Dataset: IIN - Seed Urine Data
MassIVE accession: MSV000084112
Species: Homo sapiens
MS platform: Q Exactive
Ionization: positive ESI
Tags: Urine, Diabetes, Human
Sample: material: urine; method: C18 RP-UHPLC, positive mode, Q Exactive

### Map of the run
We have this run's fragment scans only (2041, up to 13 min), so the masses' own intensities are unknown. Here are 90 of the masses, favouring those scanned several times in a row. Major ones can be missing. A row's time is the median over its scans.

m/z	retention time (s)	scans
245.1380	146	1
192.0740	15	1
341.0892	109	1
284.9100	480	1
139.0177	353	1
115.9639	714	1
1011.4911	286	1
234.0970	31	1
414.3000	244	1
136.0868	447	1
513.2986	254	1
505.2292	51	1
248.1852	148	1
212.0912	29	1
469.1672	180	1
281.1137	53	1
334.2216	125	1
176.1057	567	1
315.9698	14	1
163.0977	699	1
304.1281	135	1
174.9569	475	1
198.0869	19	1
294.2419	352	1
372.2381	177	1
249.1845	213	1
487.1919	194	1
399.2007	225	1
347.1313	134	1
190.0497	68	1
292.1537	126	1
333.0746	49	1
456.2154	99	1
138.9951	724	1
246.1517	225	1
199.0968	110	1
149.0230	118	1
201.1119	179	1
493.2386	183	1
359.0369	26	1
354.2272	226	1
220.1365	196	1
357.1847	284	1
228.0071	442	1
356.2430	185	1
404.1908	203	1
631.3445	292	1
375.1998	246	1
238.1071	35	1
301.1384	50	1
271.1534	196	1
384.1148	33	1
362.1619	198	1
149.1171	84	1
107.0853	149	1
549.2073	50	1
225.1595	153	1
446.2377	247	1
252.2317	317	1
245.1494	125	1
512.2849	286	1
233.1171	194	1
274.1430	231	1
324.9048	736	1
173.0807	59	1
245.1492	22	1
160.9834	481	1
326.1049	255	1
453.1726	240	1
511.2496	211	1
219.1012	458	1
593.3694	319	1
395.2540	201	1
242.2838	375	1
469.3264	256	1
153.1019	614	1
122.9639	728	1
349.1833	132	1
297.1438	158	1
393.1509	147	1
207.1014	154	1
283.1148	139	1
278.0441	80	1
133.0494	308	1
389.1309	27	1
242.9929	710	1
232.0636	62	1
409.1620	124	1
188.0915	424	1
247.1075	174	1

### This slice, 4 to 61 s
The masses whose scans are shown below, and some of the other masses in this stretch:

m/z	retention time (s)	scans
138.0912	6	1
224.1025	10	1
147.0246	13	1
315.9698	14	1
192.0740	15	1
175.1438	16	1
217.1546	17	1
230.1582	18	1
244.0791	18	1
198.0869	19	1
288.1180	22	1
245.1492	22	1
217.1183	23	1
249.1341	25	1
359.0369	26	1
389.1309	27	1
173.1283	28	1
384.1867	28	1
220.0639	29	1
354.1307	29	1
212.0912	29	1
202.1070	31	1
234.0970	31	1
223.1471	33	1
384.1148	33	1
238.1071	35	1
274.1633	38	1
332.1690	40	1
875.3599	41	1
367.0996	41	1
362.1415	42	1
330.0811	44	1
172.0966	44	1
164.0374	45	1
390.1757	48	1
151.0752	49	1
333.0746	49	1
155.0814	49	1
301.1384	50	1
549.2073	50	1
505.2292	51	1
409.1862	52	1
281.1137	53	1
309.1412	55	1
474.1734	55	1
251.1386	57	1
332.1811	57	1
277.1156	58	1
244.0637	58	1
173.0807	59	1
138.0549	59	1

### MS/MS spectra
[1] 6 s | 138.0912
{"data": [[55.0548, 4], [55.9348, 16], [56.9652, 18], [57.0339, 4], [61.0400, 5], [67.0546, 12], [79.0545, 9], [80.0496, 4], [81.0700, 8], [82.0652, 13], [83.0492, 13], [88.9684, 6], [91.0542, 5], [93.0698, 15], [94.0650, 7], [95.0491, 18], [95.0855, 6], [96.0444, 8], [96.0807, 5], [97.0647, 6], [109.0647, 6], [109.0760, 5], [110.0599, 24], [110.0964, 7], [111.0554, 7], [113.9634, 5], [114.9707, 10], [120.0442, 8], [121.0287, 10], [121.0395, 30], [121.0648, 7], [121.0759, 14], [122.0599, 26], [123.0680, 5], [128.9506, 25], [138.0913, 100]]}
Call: Peaks explained: 122.0599 C7H8NO+, 110.0599 C6H8NO+, 95.0491 C6H7O+, 93.0698 C7H9+. The ion is C8H12NO+. Confidence 0.95.

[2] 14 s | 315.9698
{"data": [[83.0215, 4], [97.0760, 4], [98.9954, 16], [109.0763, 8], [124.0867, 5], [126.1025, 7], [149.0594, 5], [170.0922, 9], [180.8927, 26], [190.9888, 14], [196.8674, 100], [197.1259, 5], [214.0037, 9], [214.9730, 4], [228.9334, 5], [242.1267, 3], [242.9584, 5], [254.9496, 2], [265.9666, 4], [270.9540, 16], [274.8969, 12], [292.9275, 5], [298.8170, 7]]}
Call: Reads as inorganic or metal-containing ion. Confidence 0.80.

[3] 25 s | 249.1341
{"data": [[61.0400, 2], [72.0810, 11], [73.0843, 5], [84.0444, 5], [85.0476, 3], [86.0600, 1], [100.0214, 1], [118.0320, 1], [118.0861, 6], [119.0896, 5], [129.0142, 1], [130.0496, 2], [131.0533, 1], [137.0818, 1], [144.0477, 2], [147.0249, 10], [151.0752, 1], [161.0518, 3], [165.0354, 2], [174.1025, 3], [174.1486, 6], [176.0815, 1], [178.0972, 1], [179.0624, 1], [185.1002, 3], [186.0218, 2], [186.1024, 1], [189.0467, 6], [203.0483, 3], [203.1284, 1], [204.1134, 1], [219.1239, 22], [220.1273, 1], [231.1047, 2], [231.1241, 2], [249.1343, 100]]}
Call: Fragments: 231.1241 C12H15N4O+, 219.1239 C11H15N4O+, 174.1025 C10H12N3+, 118.0861 C5H12NO2+, 84.0444 C4H6NO+, 72.0810 C4H10N+. Tentative composition C12H17N4O2+. Confidence 0.68.

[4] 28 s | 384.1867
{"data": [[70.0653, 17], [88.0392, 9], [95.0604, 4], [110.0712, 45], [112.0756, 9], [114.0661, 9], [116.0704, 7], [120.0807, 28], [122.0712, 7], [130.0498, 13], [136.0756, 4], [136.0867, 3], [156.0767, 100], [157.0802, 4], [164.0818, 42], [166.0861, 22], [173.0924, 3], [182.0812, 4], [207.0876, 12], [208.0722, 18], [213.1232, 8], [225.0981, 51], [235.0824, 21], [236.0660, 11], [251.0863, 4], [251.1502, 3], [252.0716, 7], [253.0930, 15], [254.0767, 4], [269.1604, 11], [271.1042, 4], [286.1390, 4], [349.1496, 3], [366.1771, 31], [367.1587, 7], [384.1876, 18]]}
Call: Fragment formulas: 225.0981 C9H13N4O3+, 156.0767 C6H10N3O2+, 110.0712 C5H8N3+. Tentatively CC(C)CC(NC(=O)C(Cc1cnc[nH]1)NC(=O)C(N)CC(=O)O)C(=O)O or a related isomer (C16H25N5O6, [M+H]+). Confidence 0.51.

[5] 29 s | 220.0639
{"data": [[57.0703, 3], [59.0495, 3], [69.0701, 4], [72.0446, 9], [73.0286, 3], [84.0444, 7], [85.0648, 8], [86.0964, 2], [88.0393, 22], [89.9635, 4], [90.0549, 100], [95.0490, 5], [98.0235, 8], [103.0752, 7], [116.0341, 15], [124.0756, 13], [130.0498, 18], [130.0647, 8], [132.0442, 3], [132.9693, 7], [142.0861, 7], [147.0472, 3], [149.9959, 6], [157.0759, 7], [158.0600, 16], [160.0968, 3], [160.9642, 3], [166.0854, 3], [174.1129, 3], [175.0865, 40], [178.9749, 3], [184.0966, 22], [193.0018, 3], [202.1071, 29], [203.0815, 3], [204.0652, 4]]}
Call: Ion C8H14NO4S+, likely [M+H]+ of C8H13NO4S; structure open. Confidence 0.86. Likely class: Carboxylic acids and derivatives. This scan alone may not settle the call.
Structure candidates for C8H13NO4S [M+H]+, most likely first: N-acetyl-S-(1Z)-propenyl-cysteine-sulfoxide, CC=CS(=O)CC(NC(C)=O)C(=O)O (0.15); other (0.85)

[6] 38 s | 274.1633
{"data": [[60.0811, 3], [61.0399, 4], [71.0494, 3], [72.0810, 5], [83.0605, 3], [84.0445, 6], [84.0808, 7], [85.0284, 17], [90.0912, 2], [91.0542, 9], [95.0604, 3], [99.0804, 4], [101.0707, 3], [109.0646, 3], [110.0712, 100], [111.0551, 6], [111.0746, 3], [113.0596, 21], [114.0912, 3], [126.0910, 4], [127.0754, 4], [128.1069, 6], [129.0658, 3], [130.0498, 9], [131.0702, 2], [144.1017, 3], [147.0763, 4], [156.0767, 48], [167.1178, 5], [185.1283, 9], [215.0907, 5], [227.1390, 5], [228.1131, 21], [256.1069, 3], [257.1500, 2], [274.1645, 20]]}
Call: Assigned product ions: 113.0596 C6H9O2+, 91.0542 C7H7+, 85.0284 C4H5O2+. Tentative composition C13H24NO5+.

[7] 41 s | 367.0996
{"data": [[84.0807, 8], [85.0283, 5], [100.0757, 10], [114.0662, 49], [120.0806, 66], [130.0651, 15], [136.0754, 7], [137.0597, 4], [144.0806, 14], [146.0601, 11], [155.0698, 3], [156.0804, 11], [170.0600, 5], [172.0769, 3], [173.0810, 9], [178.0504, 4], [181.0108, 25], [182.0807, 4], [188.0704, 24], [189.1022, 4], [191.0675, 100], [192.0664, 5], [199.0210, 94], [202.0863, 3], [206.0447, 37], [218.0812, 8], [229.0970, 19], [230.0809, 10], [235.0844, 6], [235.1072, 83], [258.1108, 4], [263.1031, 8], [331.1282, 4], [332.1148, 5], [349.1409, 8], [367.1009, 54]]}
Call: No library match. Formula: undetermined. Precursor loses C6H8O6 to 191.0675. Fragments with one fitting formula: 156.0804 C11H10N+, 144.0806 C10H10N+, 130.0651 C9H8N+, 120.0806 C8H10N+, 114.0662 C4H8N3O+. Often a marker: 120.0806 (phenylalanine immonium); isomers are possible.

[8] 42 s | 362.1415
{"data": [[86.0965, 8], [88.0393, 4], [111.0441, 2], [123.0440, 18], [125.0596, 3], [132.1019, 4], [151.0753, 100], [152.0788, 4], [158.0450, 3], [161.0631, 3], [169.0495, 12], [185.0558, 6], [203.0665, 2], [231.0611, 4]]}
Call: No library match. Formula: undetermined. Fragments with one fitting formula: 123.0440 C7H7O2+, 86.0965 C5H12N+.

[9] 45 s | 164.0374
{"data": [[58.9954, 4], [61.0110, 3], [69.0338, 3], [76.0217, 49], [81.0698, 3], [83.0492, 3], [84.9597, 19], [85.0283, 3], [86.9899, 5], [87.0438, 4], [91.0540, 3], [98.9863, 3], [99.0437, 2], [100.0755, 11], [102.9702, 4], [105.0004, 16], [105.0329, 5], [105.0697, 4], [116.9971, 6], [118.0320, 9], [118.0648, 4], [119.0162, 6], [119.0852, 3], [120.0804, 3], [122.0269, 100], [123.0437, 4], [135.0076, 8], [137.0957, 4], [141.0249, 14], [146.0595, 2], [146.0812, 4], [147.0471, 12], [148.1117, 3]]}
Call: Peaks explained: 122.0269 C3H8NO2S+, 105.0004 C3H5O2S+, 76.0217 C2H6NS+. Likely N-acetyl-l-cysteine, CC(=O)NC(CS)C(=O)O or a close isomer (C5H9NO3S, [M+H]+). Confidence 0.71.
Structure candidates for C5H9NO3S [M+H]+, most likely first: N-acetyl-l-cysteine, CC(=O)NC(CS)C(=O)O (0.42); other (0.58)

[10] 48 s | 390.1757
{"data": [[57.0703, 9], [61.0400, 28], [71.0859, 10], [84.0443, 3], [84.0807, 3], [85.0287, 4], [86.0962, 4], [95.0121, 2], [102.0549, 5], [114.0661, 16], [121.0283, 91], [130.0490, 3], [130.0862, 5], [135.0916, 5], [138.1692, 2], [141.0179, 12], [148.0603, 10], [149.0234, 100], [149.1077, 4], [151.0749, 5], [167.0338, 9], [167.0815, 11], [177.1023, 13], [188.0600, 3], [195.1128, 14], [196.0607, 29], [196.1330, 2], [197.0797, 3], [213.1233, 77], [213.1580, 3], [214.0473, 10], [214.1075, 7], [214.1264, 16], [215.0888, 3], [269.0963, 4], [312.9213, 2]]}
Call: Tentative composition C18H24N5O5+. This scan alone may not settle the call. Confidence 0.59.
Structure candidates for C18H23N5O5 [M+H]+, most likely first: NC(Cc1cnc[nH]1)C(=O)NC(CO)C(=O)NC(Cc1ccccc1)C(=O)O (0.40); other (0.60)

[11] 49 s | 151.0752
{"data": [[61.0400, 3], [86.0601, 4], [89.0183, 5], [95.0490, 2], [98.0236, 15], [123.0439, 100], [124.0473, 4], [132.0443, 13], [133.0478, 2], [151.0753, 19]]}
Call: Tentative composition C9H11O2+. The call may need more than this one scan. Confidence 0.82.

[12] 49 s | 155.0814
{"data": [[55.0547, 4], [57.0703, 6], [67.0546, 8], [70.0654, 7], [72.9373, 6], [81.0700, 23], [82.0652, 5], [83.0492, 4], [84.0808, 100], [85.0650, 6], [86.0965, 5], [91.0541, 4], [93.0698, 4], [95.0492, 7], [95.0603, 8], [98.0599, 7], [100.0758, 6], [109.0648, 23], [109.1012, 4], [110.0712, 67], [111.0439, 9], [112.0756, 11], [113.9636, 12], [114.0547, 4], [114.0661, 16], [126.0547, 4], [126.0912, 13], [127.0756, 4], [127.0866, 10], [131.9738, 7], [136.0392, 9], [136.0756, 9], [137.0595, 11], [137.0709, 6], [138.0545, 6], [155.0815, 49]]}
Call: Assigned product ions: 127.0866 C6H11N2O+, 111.0439 C6H7O2+, 95.0603 C5H7N2+, 84.0808 C5H10N+, 81.0700 C6H9+, 67.0546 C5H7+. Ion C7H11N2O2+, likely [M+H]+ of C7H10N2O2; structure open.

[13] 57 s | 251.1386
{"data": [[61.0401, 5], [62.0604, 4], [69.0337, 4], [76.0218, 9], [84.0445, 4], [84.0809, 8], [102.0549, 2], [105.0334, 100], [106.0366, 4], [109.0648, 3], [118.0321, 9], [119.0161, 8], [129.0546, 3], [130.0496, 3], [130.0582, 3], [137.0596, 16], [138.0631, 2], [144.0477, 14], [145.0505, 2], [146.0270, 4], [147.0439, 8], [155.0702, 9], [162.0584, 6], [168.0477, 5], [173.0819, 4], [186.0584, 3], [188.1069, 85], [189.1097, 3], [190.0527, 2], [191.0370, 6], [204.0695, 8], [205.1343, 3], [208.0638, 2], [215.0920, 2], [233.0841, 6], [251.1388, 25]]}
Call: [M+H]+ of C13H18N2O3, probably 2-amino-6-(phenylformamido)hexanoic acid, NC(CCCCNC(=O)c1ccccc1)C(=O)O. Confidence 0.72.
Structure candidates for C13H18N2O3 [M+H]+, most likely first: 2-amino-6-(phenylformamido)hexanoic acid, NC(CCCCNC(=O)c1ccccc1)C(=O)O (0.72); 6-amino-2-benzamidohexanoic acid, NCCCCC(NC(=O)c1ccccc1)C(=O)O (0.05); other (0.23)

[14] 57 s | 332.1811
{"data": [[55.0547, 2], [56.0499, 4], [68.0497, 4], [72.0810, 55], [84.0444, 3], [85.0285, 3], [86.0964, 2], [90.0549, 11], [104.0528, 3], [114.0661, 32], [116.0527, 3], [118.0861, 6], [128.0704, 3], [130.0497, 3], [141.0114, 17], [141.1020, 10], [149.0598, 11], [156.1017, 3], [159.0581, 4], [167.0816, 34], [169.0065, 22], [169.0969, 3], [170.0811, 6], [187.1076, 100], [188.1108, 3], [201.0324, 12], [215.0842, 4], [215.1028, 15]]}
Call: Fragment formulas: 215.1028 C9H15N2O4+, 187.1076 C8H15N2O3+, 167.0816 C8H11N2O2+, 114.0661 C4H8N3O+, 90.0549 C3H8NO2+, 72.0810 C4H10N+. Tentatively Asp-Val-Val, CC(C)C(NC(=O)C(NC(=O)C(N)CC(=O)O)C(C)C)C(=O)O or a related isomer (C14H25N3O6, [M+H]+). Confidence 0.51.
Structure candidates for C14H25N3O6 [M+H]+, most likely first: Asp-Val-Val, CC(C)C(NC(=O)C(NC(=O)C(N)CC(=O)O)C(C)C)C(=O)O (0.16); Val-Asp-Val, CC(C)C(N)C(=O)NC(CC(=O)O)C(=O)NC(C(=O)O)C(C)C (0.03); other (0.81)

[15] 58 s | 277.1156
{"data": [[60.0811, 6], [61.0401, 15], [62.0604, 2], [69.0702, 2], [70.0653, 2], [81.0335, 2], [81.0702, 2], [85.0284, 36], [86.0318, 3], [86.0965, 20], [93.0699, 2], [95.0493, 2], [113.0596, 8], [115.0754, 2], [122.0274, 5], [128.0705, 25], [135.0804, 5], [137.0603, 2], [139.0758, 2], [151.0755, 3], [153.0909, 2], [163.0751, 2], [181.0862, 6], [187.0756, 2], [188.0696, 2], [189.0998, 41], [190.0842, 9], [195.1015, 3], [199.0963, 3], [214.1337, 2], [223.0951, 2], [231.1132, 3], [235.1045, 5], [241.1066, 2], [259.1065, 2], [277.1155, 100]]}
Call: Tentative composition C12H18N2NaO4+. Confidence 0.56.

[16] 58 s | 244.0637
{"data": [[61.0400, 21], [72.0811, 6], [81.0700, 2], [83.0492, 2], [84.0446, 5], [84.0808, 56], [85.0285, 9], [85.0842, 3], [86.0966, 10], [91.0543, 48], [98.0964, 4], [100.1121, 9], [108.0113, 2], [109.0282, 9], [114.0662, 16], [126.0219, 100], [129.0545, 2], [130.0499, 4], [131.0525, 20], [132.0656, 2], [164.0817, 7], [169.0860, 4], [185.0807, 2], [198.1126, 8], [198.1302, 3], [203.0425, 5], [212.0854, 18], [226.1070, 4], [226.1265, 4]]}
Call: Fragment formulas: 126.0219 C2H8NO3S+, 84.0808 C5H10N+. Tentatively phenylacetyltaurine, O=C(Cc1ccccc1)NCCS(=O)(=O)O (C10H13NO4S, [M+H]+). Confidence 0.56.
Structure candidates for C10H13NO4S [M+H]+, most likely first: phenylacetyltaurine, O=C(Cc1ccccc1)NCCS(=O)(=O)O (0.56); other (0.44)

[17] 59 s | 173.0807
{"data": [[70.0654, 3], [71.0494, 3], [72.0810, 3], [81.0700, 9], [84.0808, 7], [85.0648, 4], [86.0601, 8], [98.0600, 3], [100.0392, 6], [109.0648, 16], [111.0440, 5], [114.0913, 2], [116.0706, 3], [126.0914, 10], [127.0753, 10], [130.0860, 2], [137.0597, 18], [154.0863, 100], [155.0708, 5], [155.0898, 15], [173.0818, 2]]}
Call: Ion C8H13O4+, likely [M+H]+ of C8H12O4; structure open. Much of the strong signal is not assigned to this ion.

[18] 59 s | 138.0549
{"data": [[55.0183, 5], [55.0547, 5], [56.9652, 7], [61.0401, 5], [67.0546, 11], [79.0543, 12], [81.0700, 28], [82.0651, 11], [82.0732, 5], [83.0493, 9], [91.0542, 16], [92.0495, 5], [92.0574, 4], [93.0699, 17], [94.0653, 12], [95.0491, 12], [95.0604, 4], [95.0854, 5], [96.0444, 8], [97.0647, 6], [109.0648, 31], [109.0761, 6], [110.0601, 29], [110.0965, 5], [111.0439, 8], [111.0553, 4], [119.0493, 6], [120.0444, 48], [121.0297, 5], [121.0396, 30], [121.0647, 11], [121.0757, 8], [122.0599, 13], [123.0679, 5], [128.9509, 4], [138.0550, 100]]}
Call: The ion is C7H8NO2+.

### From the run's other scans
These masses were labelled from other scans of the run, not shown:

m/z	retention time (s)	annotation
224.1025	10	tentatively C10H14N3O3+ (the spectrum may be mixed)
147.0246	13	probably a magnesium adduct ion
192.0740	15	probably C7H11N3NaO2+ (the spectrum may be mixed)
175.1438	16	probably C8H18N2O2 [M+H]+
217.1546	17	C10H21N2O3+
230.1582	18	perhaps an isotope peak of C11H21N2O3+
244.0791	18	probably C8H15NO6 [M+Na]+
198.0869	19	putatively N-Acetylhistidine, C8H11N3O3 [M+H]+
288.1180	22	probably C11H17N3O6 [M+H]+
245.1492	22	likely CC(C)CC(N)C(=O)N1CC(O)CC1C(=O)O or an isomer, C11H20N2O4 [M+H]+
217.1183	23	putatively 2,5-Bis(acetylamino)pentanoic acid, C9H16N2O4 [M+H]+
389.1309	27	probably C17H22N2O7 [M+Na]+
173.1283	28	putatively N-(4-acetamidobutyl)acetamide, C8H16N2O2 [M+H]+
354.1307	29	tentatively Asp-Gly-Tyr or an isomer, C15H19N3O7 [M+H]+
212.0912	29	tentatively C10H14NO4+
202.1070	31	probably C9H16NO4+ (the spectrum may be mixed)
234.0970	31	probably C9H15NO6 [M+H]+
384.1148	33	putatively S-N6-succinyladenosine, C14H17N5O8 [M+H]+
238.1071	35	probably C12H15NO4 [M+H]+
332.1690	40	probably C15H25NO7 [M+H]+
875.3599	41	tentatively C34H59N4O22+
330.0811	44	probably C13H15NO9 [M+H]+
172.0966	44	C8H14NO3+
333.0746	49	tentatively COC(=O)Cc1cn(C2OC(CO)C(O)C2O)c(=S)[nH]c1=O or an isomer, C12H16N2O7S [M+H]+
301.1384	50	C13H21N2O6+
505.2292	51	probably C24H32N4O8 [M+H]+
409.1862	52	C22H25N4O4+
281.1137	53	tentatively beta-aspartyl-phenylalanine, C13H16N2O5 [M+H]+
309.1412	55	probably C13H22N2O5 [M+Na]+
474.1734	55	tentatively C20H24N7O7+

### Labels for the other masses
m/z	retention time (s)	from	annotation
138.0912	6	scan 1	C8H12NO+
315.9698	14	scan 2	probably an inorganic or metal-containing ion
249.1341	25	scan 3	tentatively C12H17N4O2+
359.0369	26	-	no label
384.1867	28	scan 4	tentatively CC(C)CC(NC(=O)C(Cc1cnc[nH]1)NC(=O)C(N)CC(=O)O)C(=O)O or an isomer, C16H25N5O6 [M+H]+
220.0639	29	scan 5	probably C8H13NO4S [M+H]+
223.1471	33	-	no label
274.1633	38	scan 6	tentatively C13H24NO5+
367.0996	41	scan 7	no label
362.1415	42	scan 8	no label
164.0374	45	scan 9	likely N-acetyl-l-cysteine or an isomer, C5H9NO3S [M+H]+
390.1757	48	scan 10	tentatively C18H24N5O5+
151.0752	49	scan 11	tentatively C9H11O2+
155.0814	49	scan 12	probably C7H10N2O2 [M+H]+
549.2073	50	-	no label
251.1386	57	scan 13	likely 2-amino-6-(phenylformamido)hexanoic acid, C13H18N2O3 [M+H]+
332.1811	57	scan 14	tentatively Asp-Val-Val or an isomer, C14H25N3O6 [M+H]+
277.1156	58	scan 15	tentatively C12H18N2NaO4+
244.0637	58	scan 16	tentatively phenylacetyltaurine, C10H13NO4S [M+H]+
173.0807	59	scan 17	probably C8H12O4 [M+H]+ (the spectrum may be mixed)
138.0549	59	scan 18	probably C7H8NO2+